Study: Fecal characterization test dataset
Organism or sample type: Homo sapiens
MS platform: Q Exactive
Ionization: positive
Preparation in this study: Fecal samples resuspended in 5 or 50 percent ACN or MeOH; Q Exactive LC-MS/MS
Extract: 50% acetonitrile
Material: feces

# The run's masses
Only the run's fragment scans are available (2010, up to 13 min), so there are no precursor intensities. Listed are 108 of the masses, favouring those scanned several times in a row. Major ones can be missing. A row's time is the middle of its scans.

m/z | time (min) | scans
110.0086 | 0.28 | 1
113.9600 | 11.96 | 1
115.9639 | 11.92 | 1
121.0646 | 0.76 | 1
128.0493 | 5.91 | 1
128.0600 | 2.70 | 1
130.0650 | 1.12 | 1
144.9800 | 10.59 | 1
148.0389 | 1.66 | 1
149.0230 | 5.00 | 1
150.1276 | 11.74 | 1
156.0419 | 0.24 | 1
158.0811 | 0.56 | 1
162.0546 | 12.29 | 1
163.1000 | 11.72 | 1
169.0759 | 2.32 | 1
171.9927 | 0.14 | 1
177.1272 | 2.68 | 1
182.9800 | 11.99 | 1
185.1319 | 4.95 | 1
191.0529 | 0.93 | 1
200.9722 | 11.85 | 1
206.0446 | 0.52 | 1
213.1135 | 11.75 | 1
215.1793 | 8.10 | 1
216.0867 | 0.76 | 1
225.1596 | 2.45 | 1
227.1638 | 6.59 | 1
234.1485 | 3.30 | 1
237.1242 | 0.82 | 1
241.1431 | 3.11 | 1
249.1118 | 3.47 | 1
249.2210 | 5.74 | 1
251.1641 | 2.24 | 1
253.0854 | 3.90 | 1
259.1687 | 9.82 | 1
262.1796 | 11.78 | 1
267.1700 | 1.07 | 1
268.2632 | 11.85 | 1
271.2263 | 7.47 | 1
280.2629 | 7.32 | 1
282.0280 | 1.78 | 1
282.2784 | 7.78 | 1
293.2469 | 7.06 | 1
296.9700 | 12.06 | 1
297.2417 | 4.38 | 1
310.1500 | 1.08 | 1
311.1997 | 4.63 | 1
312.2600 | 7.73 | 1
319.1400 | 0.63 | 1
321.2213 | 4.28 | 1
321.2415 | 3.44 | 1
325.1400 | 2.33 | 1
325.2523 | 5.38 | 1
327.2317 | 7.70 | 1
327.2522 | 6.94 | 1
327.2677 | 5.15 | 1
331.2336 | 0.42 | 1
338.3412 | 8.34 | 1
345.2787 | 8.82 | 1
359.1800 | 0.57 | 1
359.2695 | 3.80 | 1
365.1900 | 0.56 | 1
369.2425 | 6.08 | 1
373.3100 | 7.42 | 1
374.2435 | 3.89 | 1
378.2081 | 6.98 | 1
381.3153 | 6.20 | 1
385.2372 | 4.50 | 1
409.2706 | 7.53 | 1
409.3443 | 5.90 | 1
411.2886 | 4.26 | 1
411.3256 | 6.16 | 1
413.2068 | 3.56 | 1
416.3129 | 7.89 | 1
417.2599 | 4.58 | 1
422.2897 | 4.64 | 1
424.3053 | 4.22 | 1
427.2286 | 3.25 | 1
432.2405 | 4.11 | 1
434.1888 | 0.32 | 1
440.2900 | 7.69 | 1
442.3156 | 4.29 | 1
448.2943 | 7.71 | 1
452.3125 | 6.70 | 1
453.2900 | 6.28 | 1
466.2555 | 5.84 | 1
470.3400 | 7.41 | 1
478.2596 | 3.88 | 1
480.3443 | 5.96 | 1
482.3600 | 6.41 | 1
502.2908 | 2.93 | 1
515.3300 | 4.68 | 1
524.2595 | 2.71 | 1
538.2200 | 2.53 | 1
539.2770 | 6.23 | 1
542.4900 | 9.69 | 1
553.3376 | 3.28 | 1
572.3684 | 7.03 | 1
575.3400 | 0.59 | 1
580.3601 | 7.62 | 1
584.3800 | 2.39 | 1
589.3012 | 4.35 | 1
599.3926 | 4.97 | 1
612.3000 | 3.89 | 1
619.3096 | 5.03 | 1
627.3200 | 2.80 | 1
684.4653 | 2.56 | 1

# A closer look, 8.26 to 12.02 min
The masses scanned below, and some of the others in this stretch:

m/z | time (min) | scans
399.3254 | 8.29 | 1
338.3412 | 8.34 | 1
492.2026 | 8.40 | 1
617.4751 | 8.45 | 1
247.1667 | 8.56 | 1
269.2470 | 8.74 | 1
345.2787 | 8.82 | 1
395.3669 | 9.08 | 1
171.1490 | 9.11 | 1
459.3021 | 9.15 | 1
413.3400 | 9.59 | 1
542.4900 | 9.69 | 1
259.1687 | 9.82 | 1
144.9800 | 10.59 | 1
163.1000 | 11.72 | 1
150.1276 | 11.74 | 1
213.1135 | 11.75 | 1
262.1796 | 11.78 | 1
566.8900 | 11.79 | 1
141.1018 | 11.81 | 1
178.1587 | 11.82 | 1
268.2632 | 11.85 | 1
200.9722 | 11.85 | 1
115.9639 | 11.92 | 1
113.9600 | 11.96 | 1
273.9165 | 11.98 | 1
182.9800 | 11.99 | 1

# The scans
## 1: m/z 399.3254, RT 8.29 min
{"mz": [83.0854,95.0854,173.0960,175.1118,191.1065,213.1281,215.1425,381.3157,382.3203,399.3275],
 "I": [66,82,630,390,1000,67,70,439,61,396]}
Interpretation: Ion C27H43O2+, likely [M+H]+ of C27H42O2; structure open. Confidence 0.90. Likely class: Steroids and steroid derivatives.
Peak formulas, by exact mass: 83.0854 = C6H11+ | 95.0854 = C7H11+ | 173.0960 = C12H13O+ | 175.1118 = C12H15O+ | 191.1065 = C12H15O2+ | 213.1281 = C15H17O+ | 215.1425 = C15H19O+ | 381.3157 = C27H41O+ (H2O lost) | 399.3275 = C27H43O2+ precursor
Chance of each structure for C27H42O2 [M+H]+: CC(C)CCCC(C)C1CCC2C3=C(CCC21C)C1(C)CCC(O)CC1=CC3=O (0.44) | CC1=C(C=CC2=CCCC3(C)C2CCC3C(C)CCCC(C)C)CC(O)CC1=O (0.06) | not listed (0.50)

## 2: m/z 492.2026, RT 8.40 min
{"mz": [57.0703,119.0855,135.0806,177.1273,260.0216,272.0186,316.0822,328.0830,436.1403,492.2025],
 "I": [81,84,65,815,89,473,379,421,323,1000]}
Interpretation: Ion formula probably C29H34NO2S2+. Confidence 0.59.
Peak formulas, by exact mass: 57.0703 = C4H9+ | 119.0855 = C9H11+ | 135.0806 = C9H11O+ | 177.1273 = C12H17O+ | 272.0186 = C14H10NOS2+ | 316.0822 = C17H18NOS2+ | 328.0830 = C18H18NOS2+ | 436.1403 = C25H26NO2S2+ (C4H8 lost) | 492.2025 = C29H34NO2S2+ precursor

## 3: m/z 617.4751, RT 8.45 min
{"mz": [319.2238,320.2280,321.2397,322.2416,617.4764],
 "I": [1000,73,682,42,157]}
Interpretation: Ion C36H66NaO6+, likely [M+Na]+ of C36H66O6; structure open. Confidence 0.77.
Peak formulas, by exact mass: 319.2238 = C18H32NaO3+ | 321.2397 = C18H34NaO3+ | 617.4764 = C36H66NaO6+ precursor

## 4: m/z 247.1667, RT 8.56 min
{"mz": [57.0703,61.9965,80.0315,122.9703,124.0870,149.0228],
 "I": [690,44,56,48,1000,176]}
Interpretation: Ion formula probably C12H19N6+. Confidence 0.87.
Peak formulas, by exact mass: 57.0703 = C4H9+ | 124.0870 = C6H10N3+

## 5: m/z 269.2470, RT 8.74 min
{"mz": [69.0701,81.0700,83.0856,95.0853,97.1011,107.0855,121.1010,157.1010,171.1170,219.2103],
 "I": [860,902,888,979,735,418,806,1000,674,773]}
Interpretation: The ion is C17H33O2+. Confidence 1.00.
Peak formulas, by exact mass: 69.0701 = C5H9+ | 81.0700 = C6H9+ | 83.0856 = C6H11+ | 95.0853 = C7H11+ | 97.1011 = C7H13+ | 107.0855 = C8H11+ | 121.1010 = C9H13+ | 219.2103 = C16H27+

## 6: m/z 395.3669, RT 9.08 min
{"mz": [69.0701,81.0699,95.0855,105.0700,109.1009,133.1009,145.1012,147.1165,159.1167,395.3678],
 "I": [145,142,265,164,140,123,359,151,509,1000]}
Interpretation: Ion formula probably C29H47+. Confidence 0.56.
Peak formulas, by exact mass: 69.0701 = C5H9+ | 81.0699 = C6H9+ | 95.0855 = C7H11+ | 105.0700 = C8H9+ | 109.1009 = C8H13+ | 133.1009 = C10H13+ | 145.1012 = C11H13+ | 147.1165 = C11H15+ | 159.1167 = C12H15+ | 395.3678 = C29H47+ precursor

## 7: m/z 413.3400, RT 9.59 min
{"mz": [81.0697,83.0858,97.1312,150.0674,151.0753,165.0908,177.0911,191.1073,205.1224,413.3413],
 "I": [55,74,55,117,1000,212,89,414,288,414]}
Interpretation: Tentatively CC(C)=CCCC(C)CCCC(C)=CCCC1(C)CCc2cc(O)c(C)c(C)c2O1 or a related isomer (C28H44O2, [M+H]+). Confidence 0.52. Likely class: Prenol lipids.
Peak formulas, by exact mass: 81.0697 = C6H9+ | 83.0858 = C6H11+ | 150.0674 = C9H10O2+• | 151.0753 = C9H11O2+ | 165.0908 = C10H13O2+ | 177.0911 = C11H13O2+ | 191.1073 = C12H15O2+ | 205.1224 = C13H17O2+ | 413.3413 = C28H45O2+ precursor
Chance of each structure for C28H44O2 [M+H]+: CC(C)=CCCC(C)CCCC(C)=CCCC1(C)CCc2cc(O)c(C)c(C)c2O1 (0.20) | CC(=CCCC1(C)CCc2c(C)c(O)cc(C)c2O1)CCC=C(C)CCCC(C)C (0.20) | C=CC(C(C)CCC=C(C)CCCC(C)C)C1(C)CCc2c(C)c(O)cc(C)c2O1 (0.03) | not listed (0.57)

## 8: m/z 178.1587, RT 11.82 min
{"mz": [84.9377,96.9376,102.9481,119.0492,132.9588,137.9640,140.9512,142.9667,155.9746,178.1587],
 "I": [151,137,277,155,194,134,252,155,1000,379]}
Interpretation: Ion formula probably C12H20N+. This spectrum alone may not be enough to confirm it. Much of the strong signal is not assigned to this ion.

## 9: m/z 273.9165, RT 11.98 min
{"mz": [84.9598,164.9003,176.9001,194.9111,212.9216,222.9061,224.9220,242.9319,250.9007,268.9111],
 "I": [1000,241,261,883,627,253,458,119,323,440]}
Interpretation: Reads as inorganic or metal-containing ion. Confidence 0.80.

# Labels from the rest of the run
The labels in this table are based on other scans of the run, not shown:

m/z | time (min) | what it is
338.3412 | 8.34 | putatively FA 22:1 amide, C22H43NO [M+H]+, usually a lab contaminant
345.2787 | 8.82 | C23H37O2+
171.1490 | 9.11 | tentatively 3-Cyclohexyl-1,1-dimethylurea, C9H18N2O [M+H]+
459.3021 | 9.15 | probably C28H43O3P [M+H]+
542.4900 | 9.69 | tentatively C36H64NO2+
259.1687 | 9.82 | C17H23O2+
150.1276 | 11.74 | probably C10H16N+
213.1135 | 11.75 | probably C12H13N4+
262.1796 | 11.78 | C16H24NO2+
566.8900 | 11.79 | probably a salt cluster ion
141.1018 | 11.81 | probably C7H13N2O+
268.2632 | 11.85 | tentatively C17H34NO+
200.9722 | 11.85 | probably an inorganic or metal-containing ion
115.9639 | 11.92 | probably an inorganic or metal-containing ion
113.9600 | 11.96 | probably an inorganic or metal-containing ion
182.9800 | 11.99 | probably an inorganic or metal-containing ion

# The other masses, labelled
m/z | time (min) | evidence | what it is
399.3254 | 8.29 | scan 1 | probably C27H42O2 [M+H]+
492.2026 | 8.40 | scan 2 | tentatively C29H34NO2S2+
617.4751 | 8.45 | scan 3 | probably C36H66O6 [M+Na]+
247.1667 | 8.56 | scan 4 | tentatively C12H19N6+
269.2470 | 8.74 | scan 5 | C17H33O2+
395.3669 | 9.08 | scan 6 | tentatively C29H47+
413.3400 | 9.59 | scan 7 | tentatively CC(C)=CCCC(C)CCCC(C)=CCCC1(C)CCc2cc(O)c(C)c(C)c2O1 or an isomer, C28H44O2 [M+H]+
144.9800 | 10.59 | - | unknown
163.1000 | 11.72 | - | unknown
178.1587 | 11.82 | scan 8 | tentatively C12H20N+ (the spectrum may be mixed)
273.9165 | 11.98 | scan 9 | probably an inorganic or metal-containing ion